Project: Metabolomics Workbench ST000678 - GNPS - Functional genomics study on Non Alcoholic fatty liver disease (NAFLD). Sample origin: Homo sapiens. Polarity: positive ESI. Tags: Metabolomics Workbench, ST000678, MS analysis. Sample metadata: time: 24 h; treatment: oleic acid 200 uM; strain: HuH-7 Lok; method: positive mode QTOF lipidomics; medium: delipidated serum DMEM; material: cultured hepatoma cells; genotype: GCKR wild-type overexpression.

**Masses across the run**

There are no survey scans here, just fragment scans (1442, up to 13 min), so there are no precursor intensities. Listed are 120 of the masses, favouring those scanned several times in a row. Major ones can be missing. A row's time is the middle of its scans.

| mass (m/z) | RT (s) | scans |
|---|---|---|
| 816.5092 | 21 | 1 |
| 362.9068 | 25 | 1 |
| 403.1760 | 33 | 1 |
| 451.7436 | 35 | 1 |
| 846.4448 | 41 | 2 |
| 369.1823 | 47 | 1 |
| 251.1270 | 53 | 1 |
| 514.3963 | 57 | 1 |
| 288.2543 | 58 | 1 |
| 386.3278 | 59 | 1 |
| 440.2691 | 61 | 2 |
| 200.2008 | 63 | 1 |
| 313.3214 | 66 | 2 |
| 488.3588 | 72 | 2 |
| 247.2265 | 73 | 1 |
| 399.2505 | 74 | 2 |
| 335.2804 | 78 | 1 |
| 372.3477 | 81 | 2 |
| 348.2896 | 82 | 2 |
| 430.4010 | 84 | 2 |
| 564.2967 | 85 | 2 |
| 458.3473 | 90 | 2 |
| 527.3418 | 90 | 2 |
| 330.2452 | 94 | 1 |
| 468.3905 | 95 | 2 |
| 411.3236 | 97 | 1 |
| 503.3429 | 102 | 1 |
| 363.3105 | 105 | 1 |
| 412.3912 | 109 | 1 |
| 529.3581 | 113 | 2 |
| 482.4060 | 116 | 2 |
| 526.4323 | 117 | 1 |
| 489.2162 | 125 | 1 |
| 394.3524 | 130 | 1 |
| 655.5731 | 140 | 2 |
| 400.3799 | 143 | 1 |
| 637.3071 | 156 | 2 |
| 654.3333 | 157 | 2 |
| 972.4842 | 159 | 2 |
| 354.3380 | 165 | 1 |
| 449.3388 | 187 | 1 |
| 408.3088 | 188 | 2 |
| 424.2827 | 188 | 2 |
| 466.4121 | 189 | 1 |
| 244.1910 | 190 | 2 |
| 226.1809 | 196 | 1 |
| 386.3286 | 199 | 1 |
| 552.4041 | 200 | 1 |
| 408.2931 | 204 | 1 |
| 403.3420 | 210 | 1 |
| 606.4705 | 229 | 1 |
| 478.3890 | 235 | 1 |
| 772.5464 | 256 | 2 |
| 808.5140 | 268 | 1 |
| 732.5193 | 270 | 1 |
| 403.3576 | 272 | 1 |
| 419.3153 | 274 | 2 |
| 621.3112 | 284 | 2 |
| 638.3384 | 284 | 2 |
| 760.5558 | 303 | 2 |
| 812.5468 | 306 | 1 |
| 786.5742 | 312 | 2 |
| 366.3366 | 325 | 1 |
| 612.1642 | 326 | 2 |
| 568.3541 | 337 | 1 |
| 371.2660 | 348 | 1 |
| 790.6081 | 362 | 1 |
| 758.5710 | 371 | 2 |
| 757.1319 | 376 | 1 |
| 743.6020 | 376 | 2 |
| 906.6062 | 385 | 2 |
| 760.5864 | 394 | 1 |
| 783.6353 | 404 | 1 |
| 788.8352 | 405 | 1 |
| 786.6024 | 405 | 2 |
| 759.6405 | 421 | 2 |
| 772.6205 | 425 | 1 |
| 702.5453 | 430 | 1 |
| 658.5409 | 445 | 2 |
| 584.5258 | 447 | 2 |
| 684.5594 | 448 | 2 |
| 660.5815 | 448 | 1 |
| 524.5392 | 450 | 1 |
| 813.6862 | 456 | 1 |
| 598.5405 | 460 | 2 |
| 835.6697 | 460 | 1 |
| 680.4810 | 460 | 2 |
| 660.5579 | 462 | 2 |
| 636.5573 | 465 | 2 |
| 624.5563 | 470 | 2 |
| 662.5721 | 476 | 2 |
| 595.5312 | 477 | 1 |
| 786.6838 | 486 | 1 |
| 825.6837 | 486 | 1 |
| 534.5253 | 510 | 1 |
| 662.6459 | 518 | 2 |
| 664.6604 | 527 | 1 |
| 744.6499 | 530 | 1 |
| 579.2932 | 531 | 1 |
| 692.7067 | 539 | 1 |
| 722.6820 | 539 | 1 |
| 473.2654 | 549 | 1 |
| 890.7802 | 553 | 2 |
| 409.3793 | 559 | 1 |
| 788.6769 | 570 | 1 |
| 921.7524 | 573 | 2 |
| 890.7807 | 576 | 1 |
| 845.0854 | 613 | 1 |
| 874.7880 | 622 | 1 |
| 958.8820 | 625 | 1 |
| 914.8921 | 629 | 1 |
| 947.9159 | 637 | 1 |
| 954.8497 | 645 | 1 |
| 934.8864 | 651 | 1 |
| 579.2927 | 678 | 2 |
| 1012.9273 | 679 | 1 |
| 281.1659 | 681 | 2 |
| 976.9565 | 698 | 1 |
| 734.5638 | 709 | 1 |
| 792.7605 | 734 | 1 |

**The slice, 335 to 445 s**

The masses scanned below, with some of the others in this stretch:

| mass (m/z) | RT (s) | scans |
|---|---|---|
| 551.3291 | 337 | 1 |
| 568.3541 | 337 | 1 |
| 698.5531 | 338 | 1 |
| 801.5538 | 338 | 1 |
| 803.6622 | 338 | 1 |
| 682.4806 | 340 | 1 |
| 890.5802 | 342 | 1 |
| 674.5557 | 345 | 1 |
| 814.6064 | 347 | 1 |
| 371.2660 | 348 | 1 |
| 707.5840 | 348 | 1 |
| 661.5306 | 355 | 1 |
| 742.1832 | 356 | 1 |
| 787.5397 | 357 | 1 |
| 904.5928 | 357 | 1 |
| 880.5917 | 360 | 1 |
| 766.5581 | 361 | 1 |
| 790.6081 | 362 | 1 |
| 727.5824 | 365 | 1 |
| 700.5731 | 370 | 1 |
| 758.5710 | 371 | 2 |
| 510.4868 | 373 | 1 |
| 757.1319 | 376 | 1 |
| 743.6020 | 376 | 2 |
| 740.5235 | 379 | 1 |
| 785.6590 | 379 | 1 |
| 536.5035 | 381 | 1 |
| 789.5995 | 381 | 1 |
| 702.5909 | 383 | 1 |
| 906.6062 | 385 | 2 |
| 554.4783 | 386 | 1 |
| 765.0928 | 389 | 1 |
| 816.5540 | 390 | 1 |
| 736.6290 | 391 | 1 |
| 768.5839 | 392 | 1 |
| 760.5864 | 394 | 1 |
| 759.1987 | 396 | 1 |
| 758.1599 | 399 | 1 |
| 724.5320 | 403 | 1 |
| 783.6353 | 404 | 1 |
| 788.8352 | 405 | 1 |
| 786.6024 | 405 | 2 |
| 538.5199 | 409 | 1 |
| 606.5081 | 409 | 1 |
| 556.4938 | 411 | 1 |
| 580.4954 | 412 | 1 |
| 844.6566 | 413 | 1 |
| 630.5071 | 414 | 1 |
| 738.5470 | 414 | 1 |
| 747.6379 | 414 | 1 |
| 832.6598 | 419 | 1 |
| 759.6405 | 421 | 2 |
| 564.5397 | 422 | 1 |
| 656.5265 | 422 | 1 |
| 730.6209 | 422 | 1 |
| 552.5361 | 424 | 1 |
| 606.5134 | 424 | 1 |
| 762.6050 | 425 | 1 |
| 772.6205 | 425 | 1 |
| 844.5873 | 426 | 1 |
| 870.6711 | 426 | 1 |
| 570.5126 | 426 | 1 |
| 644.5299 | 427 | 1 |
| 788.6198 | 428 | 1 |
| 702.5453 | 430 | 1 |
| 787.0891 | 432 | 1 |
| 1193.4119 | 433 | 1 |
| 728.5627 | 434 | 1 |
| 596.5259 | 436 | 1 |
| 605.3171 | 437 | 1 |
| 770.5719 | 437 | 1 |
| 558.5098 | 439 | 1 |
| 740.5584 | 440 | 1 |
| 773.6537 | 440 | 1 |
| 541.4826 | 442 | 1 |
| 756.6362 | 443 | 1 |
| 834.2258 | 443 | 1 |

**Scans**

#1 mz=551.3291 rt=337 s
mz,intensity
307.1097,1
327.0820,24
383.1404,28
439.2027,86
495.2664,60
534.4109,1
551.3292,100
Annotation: Tentatively bis(2,4-ditert-butylphenyl) phenyl phosphate, CC(C)(C)c1ccc(OP(=O)(Oc2ccccc2)Oc2ccc(C(C)(C)C)cc2C(C)(C)C)c(C(C)(C)C)c1 (C34H47O4P, [M+H]+). Confidence 0.55. Likely class: Organic phosphoric acids and derivatives.
Chance of each structure for C34H47O4P [M+H]+: 0.55 bis(2,4-ditert-butylphenyl) phenyl phosphate, CC(C)(C)c1ccc(OP(=O)(Oc2ccccc2)Oc2ccc(C(C)(C)C)cc2C(C)(C)C)c(C(C)(C)C)c1; 0.45 none of these
Fragment ions: 551.3292: C34H48O4P+ precursor; 495.2664: C30H40O4P+ (loss of C4H8); 439.2027: C26H32O4P+; 383.1404: C22H24O4P+

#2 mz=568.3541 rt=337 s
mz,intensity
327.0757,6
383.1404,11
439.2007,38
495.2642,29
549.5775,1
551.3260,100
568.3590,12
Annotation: Appears at about the same time as scan 1, and the two masses fit one molecule, C34H47O4P, as [M+H]+ there and [M+NH4]+ here. So this ion is probably C34H51NO4P+.
Chance of each structure for C34H47O4P [M+NH4]+: 0.22 bis(2,4-ditert-butylphenyl) phenyl phosphate, CC(C)(C)c1ccc(OP(=O)(Oc2ccccc2)Oc2ccc(C(C)(C)C)cc2C(C)(C)C)c(C(C)(C)C)c1; 0.12 CC(C)(C)c1ccc(OP(=O)(Oc2ccc(C(C)(C)C)cc2)Oc2ccc(C(C)(C)C)cc2C(C)(C)C)cc1 (in silico); 0.66 none of these
Fragment ions: 568.3590: C34H51NO4P+ precursor; 551.3260: C34H48O4P+ (loss of NH3); 495.2642: C30H40O4P+ (loss of C4H11N); 439.2007: C26H32O4P+; 383.1404: C22H24O4P+

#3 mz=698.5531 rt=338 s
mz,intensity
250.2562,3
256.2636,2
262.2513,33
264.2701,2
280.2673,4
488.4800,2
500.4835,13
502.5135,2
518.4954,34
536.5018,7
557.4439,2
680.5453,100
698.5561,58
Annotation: Tentatively the lipid HexCer 34:2;O2 (C40H75NO8, [M+H]+). Confidence 0.52.
Fragment ions: 698.5561: C40H76NO8+ precursor; 680.5453: C40H74NO7+ (loss of H2O); 536.5018: C34H66NO3+; 518.4954: C34H64NO2+; 500.4835: C34H62NO+; 262.2513: C18H32N+

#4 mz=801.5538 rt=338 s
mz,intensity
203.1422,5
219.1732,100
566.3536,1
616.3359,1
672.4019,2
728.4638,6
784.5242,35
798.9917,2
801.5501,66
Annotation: Tentatively Irganox 3114, CC(C)(C)c1cc(Cn2c(=O)n(Cc3cc(C(C)(C)C)c(O)c(C(C)(C)C)c3)c(=O)n(Cc3cc(C(C)(C)C)c(O)c(C(C)(C)C)c3)c2=O)cc(C(C)(C)C)c1O (C48H69N3O6, [M+NH4]+). Confidence 0.66. Likely class: Benzene and substituted derivatives.
Chance of each structure for C48H69N3O6 [M+NH4]+: 0.66 Irganox 3114, CC(C)(C)c1cc(Cn2c(=O)n(Cc3cc(C(C)(C)C)c(O)c(C(C)(C)C)c3)c(=O)n(Cc3cc(C(C)(C)C)c(O)c(C(C)(C)C)c3)c2=O)cc(C(C)(C)C)c1O; 0.34 none of these
Fragment ions: 801.5501: C48H73N4O6+ precursor; 784.5242: C48H70N3O6+ (loss of NH3); 728.4638: C44H62N3O6+ (loss of C4H11N); 219.1732: C15H23O+; 203.1422: C14H19O+

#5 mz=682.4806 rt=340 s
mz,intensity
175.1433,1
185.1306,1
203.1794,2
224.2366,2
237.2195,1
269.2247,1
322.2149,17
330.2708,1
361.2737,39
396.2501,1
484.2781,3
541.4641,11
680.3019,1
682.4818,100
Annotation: Best ion formula, uncertain: C38H69NO7P+.
Fragment ions: 682.4818: C38H69NO7P+ precursor; 541.4641: C36H61O3+; 361.2737: C23H37O3+; 224.2366: C15H30N+; 203.1794: C15H23+

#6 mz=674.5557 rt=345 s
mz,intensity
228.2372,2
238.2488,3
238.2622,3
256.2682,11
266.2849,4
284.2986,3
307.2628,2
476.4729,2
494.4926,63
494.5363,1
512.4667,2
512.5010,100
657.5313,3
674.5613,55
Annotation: Tentative formulas, best first: C38H76NO8+, score 0.79. Under C38H76NO8+: fragment formulas: 512.5010 C32H66NO3+, 494.4926 C32H64NO2+, 266.2849 C18H36N+. Mass differences fit C6H10O5 to 512.5010, C6H12O6 to 494.4926.

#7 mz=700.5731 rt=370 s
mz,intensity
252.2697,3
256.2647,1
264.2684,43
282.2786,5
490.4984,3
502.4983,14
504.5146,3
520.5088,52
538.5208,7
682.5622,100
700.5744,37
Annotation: hexosylceramide; HexCer 18:1;O2/16:0; C40H77NO8; [M+H]+.
Fragment ions: 700.5744: C40H78NO8+ precursor; 682.5622: C40H76NO7+ (loss of H2O); 538.5208: C34H68NO3+; 520.5088: C34H66NO2+; 502.4983: C34H64NO+; 282.2786: C18H36NO+; 264.2684: C18H34N+

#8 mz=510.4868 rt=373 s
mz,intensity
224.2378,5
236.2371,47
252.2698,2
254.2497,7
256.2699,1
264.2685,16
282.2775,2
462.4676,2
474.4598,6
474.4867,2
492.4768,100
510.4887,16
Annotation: Tentatively the lipid Cer 32:1;O2 (C32H63NO3, [M+H]+). Confidence 0.65.
Fragment ions: 510.4887: C32H64NO3+ precursor; 492.4768: C32H62NO2+ (loss of H2O); 264.2685: C18H34N+; 236.2371: C16H30N+; 224.2378: C15H30N+

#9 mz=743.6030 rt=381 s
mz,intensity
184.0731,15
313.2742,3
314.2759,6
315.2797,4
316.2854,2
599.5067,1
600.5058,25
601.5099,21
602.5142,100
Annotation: Likely the lipid SM 37:2;O2 (C42H83N2O6P, [M+H]+). A better scan would help confirm this. Confidence 0.82.
Fragment ions: 184.0731: C5H15NO4P+

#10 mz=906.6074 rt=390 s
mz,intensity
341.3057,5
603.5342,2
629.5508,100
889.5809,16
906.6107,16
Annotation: Tentatively the lipid PI 38:3 (C47H85O13P, [M+NH4]+). Confidence 0.50.
Fragment ions: 906.6107: C47H89NO13P+ precursor; 889.5809: C47H86O13P+ (loss of NH3); 629.5508: C41H73O4+; 341.3057: C21H41O3+

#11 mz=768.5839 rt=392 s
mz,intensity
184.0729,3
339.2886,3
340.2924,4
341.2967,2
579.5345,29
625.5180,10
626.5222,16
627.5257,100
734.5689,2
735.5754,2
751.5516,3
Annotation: Best ion formula, uncertain: C44H81NO7P+. The selected precursor is its M+2 isotope peak. Confidence 0.62.

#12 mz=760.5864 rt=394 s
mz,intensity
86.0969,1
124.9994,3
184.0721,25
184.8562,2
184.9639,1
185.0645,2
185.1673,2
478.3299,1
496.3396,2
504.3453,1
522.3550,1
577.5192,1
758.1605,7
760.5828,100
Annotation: PC 34:1, C42H82NO8P, [M+H]+; phosphatidylcholine by its class-specific fragments. Only the total of carbons and double bonds is known.
Fragment ions: 760.5828: C42H83NO8P+ precursor; 577.5192: C37H69O4+; 522.3550: C26H53NO7P+; 496.3396: C24H51NO7P+; 184.0721: C5H15NO4P+; 124.9994: C2H6O4P+; 86.0969: C5H12N+

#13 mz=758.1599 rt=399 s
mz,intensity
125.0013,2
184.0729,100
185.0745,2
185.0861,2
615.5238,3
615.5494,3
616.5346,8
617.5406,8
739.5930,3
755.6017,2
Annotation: No annotation.

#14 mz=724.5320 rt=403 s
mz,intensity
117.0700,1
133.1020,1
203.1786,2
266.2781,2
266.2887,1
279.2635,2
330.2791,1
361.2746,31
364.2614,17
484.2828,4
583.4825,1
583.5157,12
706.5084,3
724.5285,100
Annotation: Tentatively the lipid PE O-36:5 (C41H74NO7P, [M+H]+). Confidence 0.58.
Fragment ions: 724.5285: C41H75NO7P+ precursor; 583.4825: C35H68O4P+; 484.2828: C25H43NO6P+; 361.2746: C23H37O3+; 330.2791: C22H36NO+; 203.1786: C15H23+

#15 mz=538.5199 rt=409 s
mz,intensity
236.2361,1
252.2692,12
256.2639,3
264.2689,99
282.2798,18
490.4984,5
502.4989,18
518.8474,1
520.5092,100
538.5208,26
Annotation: Cer 18:1;O2/16:0, C34H67NO3, [M+H]+; ceramide by its class-specific fragments.
Fragment ions: 538.5208: C34H68NO3+ precursor; 520.5092: C34H66NO2+ (loss of H2O); 502.4989: C34H64NO+ (loss of 2 H2O); 490.4984: C33H64NO+ (loss of CH4O2); 282.2798: C18H36NO+; 264.2689: C18H34N+; 252.2692: C17H34N+

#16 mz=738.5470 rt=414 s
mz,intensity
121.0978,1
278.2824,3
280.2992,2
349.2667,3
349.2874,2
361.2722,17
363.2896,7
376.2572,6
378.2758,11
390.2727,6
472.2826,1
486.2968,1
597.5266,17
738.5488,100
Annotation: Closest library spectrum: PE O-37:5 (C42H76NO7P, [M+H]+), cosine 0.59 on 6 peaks; too weak to name it. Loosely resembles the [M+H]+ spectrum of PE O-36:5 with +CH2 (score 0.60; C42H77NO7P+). Mass differences fit C2H8NO4P to 597.5266.

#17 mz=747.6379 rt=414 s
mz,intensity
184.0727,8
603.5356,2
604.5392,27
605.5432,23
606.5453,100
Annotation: Tentative formulas, best first: C42H88N2O6P+, score 0.45.

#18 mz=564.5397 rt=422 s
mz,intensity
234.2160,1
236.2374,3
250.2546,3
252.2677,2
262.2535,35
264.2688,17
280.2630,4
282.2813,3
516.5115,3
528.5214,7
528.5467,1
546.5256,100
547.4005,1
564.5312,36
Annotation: Tentatively the lipid Cer 36:2;O2 (C36H69NO3, [M+H]+). Confidence 0.58.
Fragment ions: 564.5312: C36H70NO3+ precursor; 546.5256: C36H68NO2+ (loss of H2O); 264.2688: C18H34N+; 262.2535: C18H32N+

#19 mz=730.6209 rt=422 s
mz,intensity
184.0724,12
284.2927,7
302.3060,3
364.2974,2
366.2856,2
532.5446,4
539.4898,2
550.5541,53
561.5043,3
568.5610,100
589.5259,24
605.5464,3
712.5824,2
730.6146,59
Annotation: Ion formula C42H84NO8+; adduct and structure open.

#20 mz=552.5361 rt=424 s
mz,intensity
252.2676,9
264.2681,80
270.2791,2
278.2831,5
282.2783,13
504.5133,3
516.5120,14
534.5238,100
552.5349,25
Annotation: Cer 18:1;O2/17:0, C35H69NO3, [M+H]+; ceramide by its class-specific fragments. Double-bond positions are not determined.
Fragment ions: 552.5349: C35H70NO3+ precursor; 534.5238: C35H68NO2+ (loss of H2O); 516.5120: C35H66NO+ (loss of 2 H2O); 282.2783: C18H36NO+; 278.2831: C19H36N+; 264.2681: C18H34N+; 252.2676: C17H34N+

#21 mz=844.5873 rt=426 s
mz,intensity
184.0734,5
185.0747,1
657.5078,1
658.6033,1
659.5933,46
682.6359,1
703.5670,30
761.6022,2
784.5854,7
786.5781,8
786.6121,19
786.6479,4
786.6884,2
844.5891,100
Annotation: Best ion formula, uncertain: C49H83NO8P+. A better scan would help confirm this. Confidence 0.80.
Fragment ions: 844.5891: C49H83NO8P+ precursor; 786.5781: C47H81NO6P+ (loss of C2H2O2); 703.5670: C47H75O4+; 659.5933: C43H79O4+; 184.0734: C5H15NO4P+

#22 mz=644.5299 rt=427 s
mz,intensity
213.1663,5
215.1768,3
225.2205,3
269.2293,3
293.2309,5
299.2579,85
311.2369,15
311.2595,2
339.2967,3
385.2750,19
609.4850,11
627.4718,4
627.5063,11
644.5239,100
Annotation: Best ion formula, uncertain: C40H70NO5+.
Fragment ions: 644.5239: C40H70NO5+ precursor; 609.4850: C40H65O4+ (loss of H2O + NH3); 385.2750: C25H37O3+; 311.2369: C22H31O+; 299.2579: C18H35O3+; 293.2309: C15H33O5+; 225.2205: C15H29O+

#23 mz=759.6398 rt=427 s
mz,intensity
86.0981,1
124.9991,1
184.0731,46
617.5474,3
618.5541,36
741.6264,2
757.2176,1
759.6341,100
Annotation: Level 3: SM 38:1;O2 | C43H87N2O6P | [M+H]+.
Fragment ions: 759.6341: C43H88N2O6P+ precursor; 741.6264: C43H86N2O5P+ (loss of H2O); 184.0731: C5H15NO4P+

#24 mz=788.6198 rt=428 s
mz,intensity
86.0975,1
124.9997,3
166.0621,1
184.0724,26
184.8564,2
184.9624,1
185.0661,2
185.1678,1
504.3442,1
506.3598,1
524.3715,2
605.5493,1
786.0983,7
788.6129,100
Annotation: [M+H]+ of PC 36:1, C44H86NO8P (rule-based lipid annotation). Sum composition; the individual chains are not resolved.
Fragment ions: 788.6129: C44H87NO8P+ precursor; 524.3715: C26H55NO7P+; 184.0724: C5H15NO4P+; 124.9997: C2H6O4P+

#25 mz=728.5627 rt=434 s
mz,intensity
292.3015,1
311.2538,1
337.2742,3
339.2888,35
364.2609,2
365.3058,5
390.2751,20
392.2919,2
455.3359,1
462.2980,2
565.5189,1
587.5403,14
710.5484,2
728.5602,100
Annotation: [M+H]+ of PE O-36:3, C41H78NO7P. Confidence 0.93.
Fragment ions: 728.5602: C41H79NO7P+ precursor; 710.5484: C41H77NO6P+ (loss of H2O); 587.5403: C39H71O3+; 462.2980: C23H45NO6P+; 392.2919: C20H43NO4P+; 390.2751: C20H41NO4P+; 365.3058: C23H41O3+; 364.2609: C18H39NO4P+; 339.2888: C21H39O3+; 337.2742: C21H37O3+

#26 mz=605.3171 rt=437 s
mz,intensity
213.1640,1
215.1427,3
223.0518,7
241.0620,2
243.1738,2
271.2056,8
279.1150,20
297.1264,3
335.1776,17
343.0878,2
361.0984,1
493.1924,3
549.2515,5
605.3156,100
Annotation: [M+H]+ of C33H50O6P2. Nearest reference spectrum Bis (2,4-di-tert-butylphenyl) pentaerythritol diphosphite, CC(C)(C)c1ccc(OP2OCC3(CO2)COP(Oc2ccc(C(C)(C)C)cc2C(C)(C)C)OC3)c(C(C)(C)C)c1; the fit is partial, so an isomer is as likely.
Fragment ions: 605.3156: C33H51O6P2+ precursor; 335.1776: C19H28O3P+; 271.2056: C19H27O+; 243.1738: C17H23O+; 223.0518: C11H12O3P+; 215.1427: C15H19O+; 213.1640: C16H21+

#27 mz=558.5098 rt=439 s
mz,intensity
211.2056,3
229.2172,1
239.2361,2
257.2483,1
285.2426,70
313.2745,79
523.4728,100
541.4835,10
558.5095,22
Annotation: Level 3: DG 14:0_16:0 | C33H64O5 | [M+NH4]+.
Fragment ions: 558.5095: C33H68NO5+ precursor; 541.4835: C33H65O5+ (loss of NH3); 523.4728: C33H63O4+ (loss of H2O + NH3); 313.2745: C19H37O3+; 285.2426: C17H33O3+

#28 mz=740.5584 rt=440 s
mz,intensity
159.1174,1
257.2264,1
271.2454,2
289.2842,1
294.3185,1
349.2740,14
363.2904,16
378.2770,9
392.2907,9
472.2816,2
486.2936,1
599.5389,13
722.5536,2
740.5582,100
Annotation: Best ion formula, uncertain: C42H79NO7P+.
Fragment ions: 740.5582: C42H79NO7P+ precursor; 599.5389: C40H71O3+; 472.2816: C24H43NO6P+; 392.2907: C20H43NO4P+; 363.2904: C23H39O3+; 349.2740: C22H37O3+; 257.2264: C19H29+; 159.1174: C12H15+

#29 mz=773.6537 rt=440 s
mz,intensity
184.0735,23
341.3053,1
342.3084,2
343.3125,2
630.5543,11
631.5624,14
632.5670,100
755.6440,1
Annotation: Likely the lipid SM 39:1;O2 (C44H89N2O6P, [M+H]+). A better scan would help confirm this. Confidence 0.77.
Fragment ions: 184.0735: C5H15NO4P+

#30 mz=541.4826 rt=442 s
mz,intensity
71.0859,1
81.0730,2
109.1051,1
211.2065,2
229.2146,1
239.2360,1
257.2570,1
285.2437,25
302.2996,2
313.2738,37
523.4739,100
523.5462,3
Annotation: Appears at about the same time as scan 27, and the two masses fit one molecule, C33H64O5, as [M+NH4]+ there and [M+H]+ here. That would make the ion C33H65O5+.
Fragment ions: 523.4739: C33H63O4+ (loss of H2O); 313.2738: C19H37O3+; 285.2437: C17H33O3+

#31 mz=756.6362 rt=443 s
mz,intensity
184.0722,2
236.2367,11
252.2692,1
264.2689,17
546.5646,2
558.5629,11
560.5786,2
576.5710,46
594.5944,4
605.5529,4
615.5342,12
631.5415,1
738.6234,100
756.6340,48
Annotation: C44H86NO8+; most likely C44H85NO8 as [M+H]+. No structure assigned. Confidence 0.97. Likely class: Sphingolipids.
Fragment ions: 756.6340: C44H86NO8+ precursor; 738.6234: C44H84NO7+ (loss of H2O); 576.5710: C38H74NO2+; 558.5629: C38H72NO+; 264.2689: C18H34N+; 236.2367: C16H30N+

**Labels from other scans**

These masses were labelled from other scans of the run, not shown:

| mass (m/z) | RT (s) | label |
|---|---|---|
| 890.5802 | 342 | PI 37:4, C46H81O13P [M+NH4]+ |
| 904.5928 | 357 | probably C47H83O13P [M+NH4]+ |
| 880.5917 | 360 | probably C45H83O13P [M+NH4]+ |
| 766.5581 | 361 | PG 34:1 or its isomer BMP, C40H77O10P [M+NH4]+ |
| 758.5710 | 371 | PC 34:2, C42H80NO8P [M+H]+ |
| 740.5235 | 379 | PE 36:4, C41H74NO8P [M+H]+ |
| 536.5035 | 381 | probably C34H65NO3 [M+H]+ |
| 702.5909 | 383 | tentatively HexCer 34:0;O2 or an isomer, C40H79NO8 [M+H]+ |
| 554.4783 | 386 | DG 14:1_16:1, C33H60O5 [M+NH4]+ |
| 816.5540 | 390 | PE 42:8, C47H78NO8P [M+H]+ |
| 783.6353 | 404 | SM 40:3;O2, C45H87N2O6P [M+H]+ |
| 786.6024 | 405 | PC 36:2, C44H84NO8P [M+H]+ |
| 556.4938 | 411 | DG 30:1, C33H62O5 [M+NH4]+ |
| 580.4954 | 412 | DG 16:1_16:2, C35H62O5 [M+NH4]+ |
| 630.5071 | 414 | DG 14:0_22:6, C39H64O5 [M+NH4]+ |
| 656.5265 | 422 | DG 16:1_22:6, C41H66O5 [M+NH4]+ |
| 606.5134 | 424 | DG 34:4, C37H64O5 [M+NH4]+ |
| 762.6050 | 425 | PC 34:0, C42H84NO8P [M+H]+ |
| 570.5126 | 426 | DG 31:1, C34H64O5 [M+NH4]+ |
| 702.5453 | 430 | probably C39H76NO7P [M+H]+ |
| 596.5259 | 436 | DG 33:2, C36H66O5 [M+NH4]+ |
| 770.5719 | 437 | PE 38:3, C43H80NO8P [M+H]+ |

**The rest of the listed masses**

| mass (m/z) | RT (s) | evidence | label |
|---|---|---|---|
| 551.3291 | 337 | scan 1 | tentatively bis(2,4-ditert-butylphenyl) phenyl phosphate, C34H47O4P [M+H]+, usually a lab contaminant |
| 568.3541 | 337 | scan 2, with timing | probably [M+NH4]+ of the molecule that gives 551.3291 (tentatively bis(2,4-ditert-butylphenyl) phenyl phosphate), usually a lab contaminant |
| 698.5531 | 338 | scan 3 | tentatively HexCer 34:2;O2, C40H75NO8 [M+H]+ |
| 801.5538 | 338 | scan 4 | tentatively Irganox 3114, C48H69N3O6 [M+NH4]+, usually a lab contaminant |
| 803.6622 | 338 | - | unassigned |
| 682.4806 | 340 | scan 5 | tentatively C38H69NO7P+ |
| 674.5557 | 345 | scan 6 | unassigned |
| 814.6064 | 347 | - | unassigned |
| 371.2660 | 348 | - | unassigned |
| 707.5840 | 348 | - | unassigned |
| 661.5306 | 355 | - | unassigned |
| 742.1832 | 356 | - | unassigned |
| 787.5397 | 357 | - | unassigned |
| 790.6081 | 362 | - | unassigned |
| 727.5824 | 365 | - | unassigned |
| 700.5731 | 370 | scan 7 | HexCer 18:1;O2/16:0, C40H77NO8 [M+H]+ |
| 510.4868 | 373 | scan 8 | tentatively Cer 32:1;O2, C32H63NO3 [M+H]+ |
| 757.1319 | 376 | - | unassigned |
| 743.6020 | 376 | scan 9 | likely SM 37:2;O2, C42H83N2O6P [M+H]+ |
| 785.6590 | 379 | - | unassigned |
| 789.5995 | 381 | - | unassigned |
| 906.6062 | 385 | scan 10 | tentatively PI 38:3, C47H85O13P [M+NH4]+ |
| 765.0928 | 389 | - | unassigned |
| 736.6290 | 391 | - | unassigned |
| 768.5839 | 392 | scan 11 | perhaps an isotope peak of C44H81NO7P+ |
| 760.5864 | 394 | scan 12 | PC 34:1, C42H82NO8P [M+H]+ |
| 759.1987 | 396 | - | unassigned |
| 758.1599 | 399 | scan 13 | unassigned |
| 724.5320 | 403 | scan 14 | tentatively PE O-36:5, C41H74NO7P [M+H]+ |
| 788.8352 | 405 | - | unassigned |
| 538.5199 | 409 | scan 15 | Cer 18:1;O2/16:0, C34H67NO3 [M+H]+ |
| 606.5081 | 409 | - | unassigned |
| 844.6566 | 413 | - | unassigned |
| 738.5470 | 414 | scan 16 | unassigned |
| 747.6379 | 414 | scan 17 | unassigned |
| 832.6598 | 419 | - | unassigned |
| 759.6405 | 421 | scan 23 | SM 38:1;O2, C43H87N2O6P [M+H]+ |
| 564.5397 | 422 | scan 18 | tentatively Cer 36:2;O2, C36H69NO3 [M+H]+ |
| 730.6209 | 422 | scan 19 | probably C42H84NO8+ |
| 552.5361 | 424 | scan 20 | Cer 18:1;O2/17:0, C35H69NO3 [M+H]+ |
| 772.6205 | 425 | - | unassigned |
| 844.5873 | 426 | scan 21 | tentatively C49H83NO8P+ |
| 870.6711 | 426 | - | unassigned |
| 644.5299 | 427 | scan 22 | tentatively C40H70NO5+ |
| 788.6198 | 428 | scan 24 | PC 36:1, C44H86NO8P [M+H]+ |
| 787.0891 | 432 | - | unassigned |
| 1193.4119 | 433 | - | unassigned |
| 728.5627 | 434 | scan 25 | PE O-36:3, C41H78NO7P [M+H]+ |
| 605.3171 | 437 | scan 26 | tentatively Bis (2,4-di-tert-butylphenyl) pentaerythritol diphosphite or an isomer, C33H50O6P2 [M+H]+, usually a lab contaminant |
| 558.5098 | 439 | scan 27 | DG 14:0_16:0, C33H64O5 [M+NH4]+ |
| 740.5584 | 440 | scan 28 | tentatively C42H79NO7P+ |
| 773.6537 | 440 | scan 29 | likely SM 39:1;O2, C44H89N2O6P [M+H]+ |
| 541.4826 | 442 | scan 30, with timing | probably [M+H]+ of the molecule that gives 558.5098 (DG 14:0_16:0) |
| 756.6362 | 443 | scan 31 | probably C44H85NO8 [M+H]+ |
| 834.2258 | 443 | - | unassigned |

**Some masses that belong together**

- At 337 s, 2 masses probably come from one molecule, tentatively bis(2,4-ditert-butylphenyl) phenyl phosphate (C34H47O4P), usually a lab contaminant: 551.3291 [M+H]+ and 568.3541 [M+NH4]+.
- At 439 s, 2 masses probably come from one molecule, DG 14:0_16:0 (C33H64O5): 558.5098 [M+NH4]+ and 541.4826 [M+H]+.